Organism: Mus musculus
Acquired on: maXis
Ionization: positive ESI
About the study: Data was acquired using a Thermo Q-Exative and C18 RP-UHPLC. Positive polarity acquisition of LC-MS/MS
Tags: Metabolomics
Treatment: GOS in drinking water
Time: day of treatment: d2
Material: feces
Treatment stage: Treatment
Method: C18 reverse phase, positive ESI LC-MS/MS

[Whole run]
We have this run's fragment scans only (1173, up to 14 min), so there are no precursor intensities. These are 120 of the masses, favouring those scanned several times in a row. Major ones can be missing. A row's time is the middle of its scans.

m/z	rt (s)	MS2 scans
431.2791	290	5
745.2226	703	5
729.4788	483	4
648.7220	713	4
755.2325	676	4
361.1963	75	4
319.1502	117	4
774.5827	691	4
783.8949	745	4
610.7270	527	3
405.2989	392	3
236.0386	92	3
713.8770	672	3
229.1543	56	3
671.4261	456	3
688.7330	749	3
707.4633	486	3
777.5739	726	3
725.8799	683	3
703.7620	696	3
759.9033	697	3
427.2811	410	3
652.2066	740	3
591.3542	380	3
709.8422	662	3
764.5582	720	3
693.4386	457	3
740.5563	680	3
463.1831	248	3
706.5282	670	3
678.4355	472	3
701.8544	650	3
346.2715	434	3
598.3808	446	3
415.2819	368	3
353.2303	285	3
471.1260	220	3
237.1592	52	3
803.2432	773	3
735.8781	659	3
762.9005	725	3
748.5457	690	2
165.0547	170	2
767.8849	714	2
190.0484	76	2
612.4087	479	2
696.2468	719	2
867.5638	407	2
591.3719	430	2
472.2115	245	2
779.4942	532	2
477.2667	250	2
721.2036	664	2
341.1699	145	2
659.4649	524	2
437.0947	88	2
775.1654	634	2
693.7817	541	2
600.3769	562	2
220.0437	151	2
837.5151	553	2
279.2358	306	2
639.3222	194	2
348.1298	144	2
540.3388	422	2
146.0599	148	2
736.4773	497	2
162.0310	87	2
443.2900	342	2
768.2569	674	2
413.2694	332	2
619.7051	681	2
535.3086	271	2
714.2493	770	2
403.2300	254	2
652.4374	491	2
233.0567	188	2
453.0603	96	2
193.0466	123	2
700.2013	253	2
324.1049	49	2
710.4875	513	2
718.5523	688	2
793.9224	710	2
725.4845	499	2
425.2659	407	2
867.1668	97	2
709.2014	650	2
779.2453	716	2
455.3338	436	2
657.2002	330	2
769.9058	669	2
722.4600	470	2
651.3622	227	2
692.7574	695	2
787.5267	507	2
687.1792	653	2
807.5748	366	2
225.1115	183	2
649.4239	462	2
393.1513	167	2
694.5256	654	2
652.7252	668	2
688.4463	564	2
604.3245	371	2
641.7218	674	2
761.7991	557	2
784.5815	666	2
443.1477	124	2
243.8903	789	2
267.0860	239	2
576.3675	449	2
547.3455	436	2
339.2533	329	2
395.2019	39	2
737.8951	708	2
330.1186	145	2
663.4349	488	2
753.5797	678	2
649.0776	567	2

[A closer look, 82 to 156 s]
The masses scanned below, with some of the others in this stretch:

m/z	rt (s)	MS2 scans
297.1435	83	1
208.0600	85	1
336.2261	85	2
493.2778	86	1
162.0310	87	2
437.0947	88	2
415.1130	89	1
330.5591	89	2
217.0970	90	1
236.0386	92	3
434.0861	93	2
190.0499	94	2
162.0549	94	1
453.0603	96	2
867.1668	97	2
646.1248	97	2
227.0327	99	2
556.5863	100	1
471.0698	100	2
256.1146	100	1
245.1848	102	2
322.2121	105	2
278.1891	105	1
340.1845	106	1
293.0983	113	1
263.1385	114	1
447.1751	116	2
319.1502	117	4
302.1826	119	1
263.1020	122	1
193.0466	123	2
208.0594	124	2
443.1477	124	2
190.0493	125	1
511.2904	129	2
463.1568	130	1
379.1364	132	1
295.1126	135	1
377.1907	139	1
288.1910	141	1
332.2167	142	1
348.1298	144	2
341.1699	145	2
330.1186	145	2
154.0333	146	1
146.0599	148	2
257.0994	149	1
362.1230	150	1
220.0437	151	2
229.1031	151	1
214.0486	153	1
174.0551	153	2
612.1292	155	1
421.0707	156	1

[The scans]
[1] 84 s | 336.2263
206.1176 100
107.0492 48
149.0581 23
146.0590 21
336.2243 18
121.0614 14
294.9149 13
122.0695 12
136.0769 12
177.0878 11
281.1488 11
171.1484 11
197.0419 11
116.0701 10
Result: Ion C18H30N3O3+, likely [M+H]+ of C18H29N3O3; structure open. A better scan would help confirm this. Estimated probability 0.80.
Structure candidates for C18H29N3O3 [M+H]+, most likely first: 0.16 CC(=O)NCCCCNCCCNC(=O)CCc1ccc(O)cc1 (in silico); 0.84 something else
Peak formulas, by exact mass: 336.2243 C18H30N3O3+ (precursor); 206.1176 C12H16NO2+ (loss of C6H14N2O); 171.1484 C9H19N2O+ (loss of C9H11NO2); 149.0581 C7H7N3O+•; 146.0590 C9H8NO+ (loss of C9H22N2O2); 121.0614 C3H9N2O3+; 116.0701 C5H10NO2+; 107.0492 C7H7O+

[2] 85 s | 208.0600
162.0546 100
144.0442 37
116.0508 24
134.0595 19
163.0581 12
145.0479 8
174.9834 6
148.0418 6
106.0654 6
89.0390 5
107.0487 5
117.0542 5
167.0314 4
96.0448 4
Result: Ion C10H10NO4+, likely [M+H]+ of C10H9NO4; structure open. Estimated probability 0.97. Likely class: Indoles and derivatives.
Structure candidates for C10H9NO4 [M+H]+, most likely first: 0.14 2-(7-hydroxy-2-oxo-1,3-dihydroindol-3-yl)acetic acid, O=C(O)CC1C(=O)Nc2c(O)cccc21; 0.05 2-(6-hydroxy-2-oxo-1,3-dihydroindol-3-yl)acetic acid, O=C(O)CC1C(=O)Nc2cc(O)ccc21; 0.03 2-(5-hydroxy-2-oxo-1,3-dihydroindol-3-yl)acetic acid, O=C(O)CC1C(=O)Nc2ccc(O)cc21 (in silico); 0.78 something else
Peak formulas, by exact mass: 162.0546 C9H8NO2+ (loss of CH2O2); 144.0442 C9H6NO+ (loss of CH2O2 + H2O); 134.0595 C8H8NO+ (loss of C2H2O3); 107.0487 C7H7O+ (loss of C3H3NO3); 106.0654 C7H8N+ (loss of C3H2O4); 89.0390 C7H5+ (loss of C3H5NO4)

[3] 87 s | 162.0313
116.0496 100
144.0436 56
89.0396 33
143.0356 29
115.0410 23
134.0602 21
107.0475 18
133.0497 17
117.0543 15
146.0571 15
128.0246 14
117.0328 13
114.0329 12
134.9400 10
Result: No formula scored well. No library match.

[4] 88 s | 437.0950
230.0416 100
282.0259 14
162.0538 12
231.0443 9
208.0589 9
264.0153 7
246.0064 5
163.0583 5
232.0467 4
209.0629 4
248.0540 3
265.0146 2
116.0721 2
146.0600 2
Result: Comes out with scan 2, and the two masses fit one molecule, C10H9NO4, as [M+H]+ there and [2M+Na]+ here. The ion is then C20H18N2NaO8+.
Peak formulas, by exact mass: 282.0259 C11H8NO8+ (loss of C9H10NNa); 264.0153 C11H6NO7+ (loss of C9H12NNaO); 230.0416 C10H9NNaO4+; 208.0589 C8H11NNaO4+

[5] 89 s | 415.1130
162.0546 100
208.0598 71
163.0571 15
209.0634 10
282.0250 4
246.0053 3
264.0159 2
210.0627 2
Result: Comes out with scan 2, and the two masses fit one molecule, C10H9NO4, as [M+H]+ there and [2M+H]+ here. So this ion is probably C20H19N2O8+.
Peak formulas, by exact mass: 208.0598 C10H10NO4+; 162.0546 C9H8NO2+

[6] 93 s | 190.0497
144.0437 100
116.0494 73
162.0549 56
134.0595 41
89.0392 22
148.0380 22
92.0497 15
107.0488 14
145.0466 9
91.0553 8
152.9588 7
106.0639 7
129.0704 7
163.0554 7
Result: The ion is C10H8NO3+. Estimated probability 1.00.
Peak formulas, by exact mass: 162.0549 C9H8NO2+ (loss of CO); 144.0437 C9H6NO+ (loss of CH2O2); 134.0595 C8H8NO+ (loss of C2O2); 116.0494 C8H6N+ (loss of C2H2O3); 107.0488 C7H7O+ (loss of C3HNO2); 92.0497 C6H6N+ (loss of C4H2O3); 89.0392 C7H5+ (loss of C3H3NO3)

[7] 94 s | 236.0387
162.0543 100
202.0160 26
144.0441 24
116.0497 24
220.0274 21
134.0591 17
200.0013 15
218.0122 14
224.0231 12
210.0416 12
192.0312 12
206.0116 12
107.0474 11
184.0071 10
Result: Low-mass fragments fit 116.0497 C8H6N+. Candidate ion formulas, none certain: C11H10NO3S+ 0.18. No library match.

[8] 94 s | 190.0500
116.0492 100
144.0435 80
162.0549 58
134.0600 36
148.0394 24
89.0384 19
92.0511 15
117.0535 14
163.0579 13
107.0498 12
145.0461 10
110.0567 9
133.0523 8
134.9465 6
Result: The ion is C10H8NO3+. Estimated probability 1.00.
Peak formulas, by exact mass: 162.0549 C9H8NO2+ (loss of CO); 148.0394 C8H6NO2+ (loss of C2H2O); 144.0435 C9H6NO+ (loss of CH2O2); 134.0600 C8H8NO+ (loss of C2O2); 116.0492 C8H6N+ (loss of C2H2O3); 107.0498 C7H7O+ (loss of C3HNO2); 89.0384 C7H5+ (loss of C3H3NO3)

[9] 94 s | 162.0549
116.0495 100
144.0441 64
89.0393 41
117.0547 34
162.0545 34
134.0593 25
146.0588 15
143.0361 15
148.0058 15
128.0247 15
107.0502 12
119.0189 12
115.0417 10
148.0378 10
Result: Ion C9H8NO2+, likely [M+H]+ of C9H7NO2; structure open. Estimated probability 0.95. Likely class: Quinolines and derivatives.
Structure candidates for C9H7NO2 [M+H]+, most likely first: 0.06 2,8-Quinolinediol, O=c1ccc2cccc(O)c2[nH]1; 0.04 quinoline-2,6-diol, Oc1ccc2nc(O)ccc2c1; 0.04 Quinoline-4,8-diol, Oc1ccnc2c(O)cccc12; 0.86 something else
Peak formulas, by exact mass: 162.0545 C9H8NO2+ (precursor); 144.0441 C9H6NO+ (loss of H2O); 143.0361 C9H5NO+•; 134.0593 C8H8NO+ (loss of CO); 116.0495 C8H6N+ (loss of CH2O2); 115.0417 C8H5N+•; 89.0393 C7H5+ (loss of C2H3NO2)

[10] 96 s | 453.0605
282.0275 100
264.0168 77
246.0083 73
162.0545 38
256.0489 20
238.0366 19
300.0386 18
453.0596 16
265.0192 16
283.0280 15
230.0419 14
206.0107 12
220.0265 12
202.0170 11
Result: Candidate ion formulas, none certain: C18H17N2O10S+ 0.35. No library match.

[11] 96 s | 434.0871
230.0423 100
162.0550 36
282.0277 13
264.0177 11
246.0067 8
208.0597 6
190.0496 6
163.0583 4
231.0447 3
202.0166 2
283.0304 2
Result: Candidate ion formulas, none certain: C15H20N3O10S+ 0.38. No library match.

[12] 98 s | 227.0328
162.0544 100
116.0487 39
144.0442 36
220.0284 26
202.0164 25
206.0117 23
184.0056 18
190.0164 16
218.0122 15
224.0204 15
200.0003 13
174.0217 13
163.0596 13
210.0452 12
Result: No formula scored well. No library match.

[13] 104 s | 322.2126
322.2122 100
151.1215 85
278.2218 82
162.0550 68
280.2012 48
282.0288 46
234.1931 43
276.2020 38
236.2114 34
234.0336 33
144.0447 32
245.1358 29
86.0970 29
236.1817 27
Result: Best ion formula, uncertain: C17H28N3O3+. A better scan would help confirm this. Much of the strong signal is not assigned to this ion.

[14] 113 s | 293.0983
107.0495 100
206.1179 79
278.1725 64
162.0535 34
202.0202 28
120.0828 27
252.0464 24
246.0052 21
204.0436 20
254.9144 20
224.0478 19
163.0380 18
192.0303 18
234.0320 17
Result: Low-mass fragments fit 107.0495 C7H7O+. No formula scored well. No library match.

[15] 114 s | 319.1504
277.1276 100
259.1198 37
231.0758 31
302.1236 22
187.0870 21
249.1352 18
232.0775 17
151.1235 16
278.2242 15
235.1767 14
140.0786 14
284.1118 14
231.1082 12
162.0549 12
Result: Best ion formula, uncertain: C14H19N6O3+. A better scan would help confirm this. Estimated probability 0.73.
Peak formulas, by exact mass: 302.1236 C14H16N5O3+ (loss of NH3); 259.1198 C13H15N4O2+ (loss of CH4N2O); 249.1352 C12H17N4O2+ (loss of C2H2N2O); 231.0758 C12H11N2O3+ (loss of C2H8N4); 187.0870 C11H11N2O+ (loss of C3H8N4O2); 162.0549 C9H8NO2+ (loss of C5H11N5O); 151.1235 C9H15N2+ (loss of C5H4N4O3)

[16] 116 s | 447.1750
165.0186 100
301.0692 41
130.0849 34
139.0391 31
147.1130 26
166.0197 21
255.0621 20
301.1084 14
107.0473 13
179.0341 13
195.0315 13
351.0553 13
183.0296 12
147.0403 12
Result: Low-mass fragments fit 139.0391 C7H7O3+. No formula scored well. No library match.

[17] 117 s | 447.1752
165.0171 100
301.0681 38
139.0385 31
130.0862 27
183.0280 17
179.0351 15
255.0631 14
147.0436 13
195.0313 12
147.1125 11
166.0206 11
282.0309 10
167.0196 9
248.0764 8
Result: Low-mass fragments fit 147.1125 C6H15N2O2+. No formula scored well. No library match.

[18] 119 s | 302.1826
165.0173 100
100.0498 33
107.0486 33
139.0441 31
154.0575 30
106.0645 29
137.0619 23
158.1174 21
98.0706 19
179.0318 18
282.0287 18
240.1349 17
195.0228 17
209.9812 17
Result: Low-mass fragments fit 106.0645 C7H8N+, 100.0498 C3H6N3O+, 98.0706 C4H8N3+. No formula scored well. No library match.

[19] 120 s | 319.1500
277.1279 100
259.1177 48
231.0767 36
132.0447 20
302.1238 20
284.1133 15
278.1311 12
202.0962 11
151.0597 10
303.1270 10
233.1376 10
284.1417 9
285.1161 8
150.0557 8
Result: Ion C14H19N6O3+, likely [M+H]+ of C14H18N6O3; structure open. Estimated probability 0.74.
Peak formulas, by exact mass: 302.1238 C14H16N5O3+ (loss of NH3); 284.1133 C14H14N5O2+ (loss of H2O + NH3); 277.1279 C13H17N4O3+ (loss of CH2N2); 259.1177 C13H15N4O2+ (loss of CH4N2O); 231.0767 C12H11N2O3+ (loss of C2H8N4); 150.0557 C8H8NO2+ (loss of C6H11N5O); 132.0447 C8H6NO+ (loss of C6H13N5O2)

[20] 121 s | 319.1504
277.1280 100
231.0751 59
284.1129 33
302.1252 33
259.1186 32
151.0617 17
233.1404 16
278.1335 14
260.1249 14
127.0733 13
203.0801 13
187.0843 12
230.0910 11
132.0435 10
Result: Ion C14H19N6O3+, likely [M+H]+ of C14H18N6O3; structure open. A better scan would help confirm this. Estimated probability 0.72.
Peak formulas, by exact mass: 302.1252 C14H16N5O3+ (loss of NH3); 284.1129 C14H14N5O2+ (loss of H2O + NH3); 277.1280 C13H17N4O3+ (loss of CH2N2); 259.1186 C13H15N4O2+ (loss of CH4N2O); 233.1404 C12H17N4O+ (loss of C2H2N2O2); 187.0843 C9H9N5+•; 151.0617 C6H7N4O+ (loss of C8H12N2O2); 132.0435 C8H6NO+ (loss of C6H13N5O2)

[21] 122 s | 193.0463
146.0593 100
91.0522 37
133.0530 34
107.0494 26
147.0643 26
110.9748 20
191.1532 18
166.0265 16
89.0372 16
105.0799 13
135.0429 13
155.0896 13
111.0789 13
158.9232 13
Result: Low-mass fragments fit 107.0494 C7H7O+. No formula scored well. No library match.

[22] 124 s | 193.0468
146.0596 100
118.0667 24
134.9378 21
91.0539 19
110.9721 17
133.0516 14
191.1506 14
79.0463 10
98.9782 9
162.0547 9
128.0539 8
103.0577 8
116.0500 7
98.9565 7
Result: Low-mass fragments fit 91.0539 C7H7+. Often a marker: 91.0539 (benzyl or tropylium); isomers are possible. No formula scored well. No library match.

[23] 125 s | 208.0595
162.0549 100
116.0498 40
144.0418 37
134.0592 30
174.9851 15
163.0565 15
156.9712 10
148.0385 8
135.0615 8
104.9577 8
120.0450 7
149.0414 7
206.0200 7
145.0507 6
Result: Ion C10H10NO4+, likely [M+H]+ of C10H9NO4; structure open. A better scan would help confirm this. Estimated probability 0.90.
Structure candidates for C10H9NO4 [M+H]+, most likely first: 0.12 2-(7-hydroxy-2-oxo-1,3-dihydroindol-3-yl)acetic acid, O=C(O)CC1C(=O)Nc2c(O)cccc21; 0.04 2-(6-hydroxy-2-oxo-1,3-dihydroindol-3-yl)acetic acid, O=C(O)CC1C(=O)Nc2cc(O)ccc21; 0.03 2-(5-hydroxy-2-oxo-1,3-dihydroindol-3-yl)acetic acid, O=C(O)CC1C(=O)Nc2ccc(O)cc21 (in silico); 0.81 something else
Peak formulas, by exact mass: 162.0549 C9H8NO2+ (loss of CH2O2); 148.0385 C8H6NO2+ (loss of C2H4O2); 134.0592 C8H8NO+ (loss of C2H2O3); 120.0450 C7H6NO+ (loss of C3H4O3); 116.0498 C8H6N+ (loss of C2H4O4)

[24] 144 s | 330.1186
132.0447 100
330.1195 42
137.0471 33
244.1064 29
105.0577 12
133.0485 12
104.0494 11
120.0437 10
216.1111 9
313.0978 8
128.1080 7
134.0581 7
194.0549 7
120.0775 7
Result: The ion is C15H16N5O4+. Estimated probability 0.91.
Peak formulas, by exact mass: 330.1195 C15H16N5O4+ (precursor); 244.1064 C13H14N3O2+ (loss of C2H2N2O2); 194.0549 C8H8N3O3+ (loss of C7H8N2O); 137.0471 C7H7NO2+•; 132.0447 C8H6NO+ (loss of C7H10N4O3); 120.0775 C3H10N3O2+; 120.0437 C7H6NO+; 105.0577 C7H7N+•; 104.0494 C7H6N+

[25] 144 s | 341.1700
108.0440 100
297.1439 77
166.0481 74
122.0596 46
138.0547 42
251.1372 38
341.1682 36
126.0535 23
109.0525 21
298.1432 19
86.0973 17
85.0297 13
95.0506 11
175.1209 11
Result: Low-mass fragments fit 86.0973 C5H12N+. Often a marker: 86.0973 (leucine or isoleucine immonium); isomers are possible. No formula scored well. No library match.

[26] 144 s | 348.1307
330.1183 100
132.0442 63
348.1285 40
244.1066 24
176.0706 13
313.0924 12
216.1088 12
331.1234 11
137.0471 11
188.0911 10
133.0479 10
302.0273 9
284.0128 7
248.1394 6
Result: Best ion formula, uncertain: C15H18N5O5+. This ion alone may not settle the call. Estimated probability 0.81.
Peak formulas, by exact mass: 348.1285 C15H18N5O5+ (precursor); 330.1183 C15H16N5O4+ (loss of H2O); 313.0924 C15H13N4O4+ (loss of H2O + NH3); 248.1394 C13H18N3O2+ (loss of C2N2O3); 244.1066 C13H14N3O2+ (loss of C2H4N2O3); 216.1088 C7H14N5O3+ (loss of C8H4O2); 188.0911 C8H14NO4+ (loss of C7H4N4O); 176.0706 C10H10NO2+ (loss of C5H8N4O3); 137.0471 C7H7NO2+•; 132.0442 C8H6NO+

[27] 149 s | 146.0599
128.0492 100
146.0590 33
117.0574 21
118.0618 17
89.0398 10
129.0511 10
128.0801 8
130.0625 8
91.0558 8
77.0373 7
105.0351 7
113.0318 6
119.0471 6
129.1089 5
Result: The ion is C9H8NO+. May be an in-source fragment. Estimated probability 1.00.
Peak formulas, by exact mass: 146.0590 C9H8NO+ (precursor); 128.0492 C9H6N+ (loss of H2O); 117.0574 C8H7N+•

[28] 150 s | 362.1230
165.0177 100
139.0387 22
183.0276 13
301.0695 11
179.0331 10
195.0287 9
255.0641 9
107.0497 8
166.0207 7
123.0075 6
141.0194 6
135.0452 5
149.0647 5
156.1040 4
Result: The ion is C18H20NO7+. Estimated probability 0.94.
Peak formulas, by exact mass: 301.0695 C16H13O6+ (loss of C2H7NO); 255.0641 C15H11O4+ (loss of C3H9NO3); 195.0287 C9H7O5+ (loss of C9H13NO2); 183.0276 C8H7O5+ (loss of C10H13NO2); 179.0331 C9H7O4+ (loss of C9H13NO3); 165.0177 C8H5O4+ (loss of C10H15NO3); 139.0387 C7H7O3+; 107.0497 C7H7O+

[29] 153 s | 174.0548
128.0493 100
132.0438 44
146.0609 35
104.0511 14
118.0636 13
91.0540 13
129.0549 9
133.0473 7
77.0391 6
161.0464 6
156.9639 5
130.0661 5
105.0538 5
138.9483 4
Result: The ion is C10H8NO2+. Estimated probability 1.00. Likely class: Indoles and derivatives.
Peak formulas, by exact mass: 146.0609 C9H8NO+ (loss of CO); 132.0438 C8H6NO+ (loss of C2H2O); 128.0493 C9H6N+ (loss of CH2O2); 91.0540 C7H7+ (loss of C3HNO2); 77.0391 C6H5+ (loss of C4H3NO2)

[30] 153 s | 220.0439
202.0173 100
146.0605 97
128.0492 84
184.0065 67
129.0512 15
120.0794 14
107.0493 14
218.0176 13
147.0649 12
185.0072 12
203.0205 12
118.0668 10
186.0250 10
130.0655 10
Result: Best ion formula, uncertain: C11H10NO2S+. A better scan would help confirm this.

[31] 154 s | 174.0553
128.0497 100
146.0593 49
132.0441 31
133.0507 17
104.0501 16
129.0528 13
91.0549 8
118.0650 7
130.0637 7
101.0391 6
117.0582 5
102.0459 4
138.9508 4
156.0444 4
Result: The ion is C10H8NO2+. Estimated probability 1.00. Likely class: Indoles and derivatives.
Peak formulas, by exact mass: 146.0593 C9H8NO+ (loss of CO); 132.0441 C8H6NO+ (loss of C2H2O); 128.0497 C9H6N+ (loss of CH2O2); 118.0650 C8H8N+ (loss of C2O2); 104.0501 C7H6N+ (loss of C3H2O2); 101.0391 C8H5+ (loss of C2H3NO2); 91.0549 C7H7+ (loss of C3HNO2)

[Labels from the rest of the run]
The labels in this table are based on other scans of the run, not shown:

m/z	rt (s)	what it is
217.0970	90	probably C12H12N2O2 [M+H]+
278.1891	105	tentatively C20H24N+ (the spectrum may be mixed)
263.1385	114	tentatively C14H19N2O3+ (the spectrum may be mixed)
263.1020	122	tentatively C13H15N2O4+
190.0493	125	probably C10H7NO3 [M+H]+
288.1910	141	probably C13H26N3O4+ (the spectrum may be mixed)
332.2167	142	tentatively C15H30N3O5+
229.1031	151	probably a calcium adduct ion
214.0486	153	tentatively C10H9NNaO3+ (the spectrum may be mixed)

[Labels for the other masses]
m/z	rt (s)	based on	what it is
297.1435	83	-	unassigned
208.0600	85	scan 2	probably C10H9NO4 [M+H]+
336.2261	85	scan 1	probably C18H29N3O3 [M+H]+
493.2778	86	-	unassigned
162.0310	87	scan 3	unassigned
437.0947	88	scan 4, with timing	probably [2M+Na]+ of the molecule that gives 208.0600 (C10H9NO4)
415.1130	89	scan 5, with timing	probably [2M+H]+ of the molecule that gives 208.0600 (C10H9NO4)
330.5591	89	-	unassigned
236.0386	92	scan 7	unassigned
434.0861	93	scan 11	unassigned
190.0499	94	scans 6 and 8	C10H8NO3+
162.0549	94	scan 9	probably C9H7NO2 [M+H]+
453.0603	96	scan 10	unassigned
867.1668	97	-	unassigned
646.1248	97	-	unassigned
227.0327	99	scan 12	unassigned
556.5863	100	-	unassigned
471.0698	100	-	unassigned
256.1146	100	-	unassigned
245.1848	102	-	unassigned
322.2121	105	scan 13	tentatively C17H28N3O3+ (the spectrum may be mixed)
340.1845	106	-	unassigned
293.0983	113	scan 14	unassigned
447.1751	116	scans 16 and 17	unassigned
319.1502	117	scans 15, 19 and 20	probably C14H18N6O3 [M+H]+
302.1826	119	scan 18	unassigned
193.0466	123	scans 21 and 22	unassigned
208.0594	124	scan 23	probably C10H9NO4 [M+H]+
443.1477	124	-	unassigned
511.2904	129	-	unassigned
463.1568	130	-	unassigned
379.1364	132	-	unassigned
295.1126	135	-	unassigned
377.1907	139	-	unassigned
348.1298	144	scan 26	tentatively C15H18N5O5+
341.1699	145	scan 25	unassigned
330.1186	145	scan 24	C15H16N5O4+
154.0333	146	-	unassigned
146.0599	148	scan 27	C9H8NO+
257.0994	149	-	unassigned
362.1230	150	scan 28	C18H20NO7+
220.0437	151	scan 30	tentatively C11H10NO2S+
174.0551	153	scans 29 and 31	C10H8NO2+
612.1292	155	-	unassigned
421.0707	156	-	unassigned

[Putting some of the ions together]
- At 85 s, 3 masses probably come from one molecule, C10H9NO4: 208.0600 [M+H]+, 415.1130 [2M+H]+ and 437.0947 [2M+Na]+.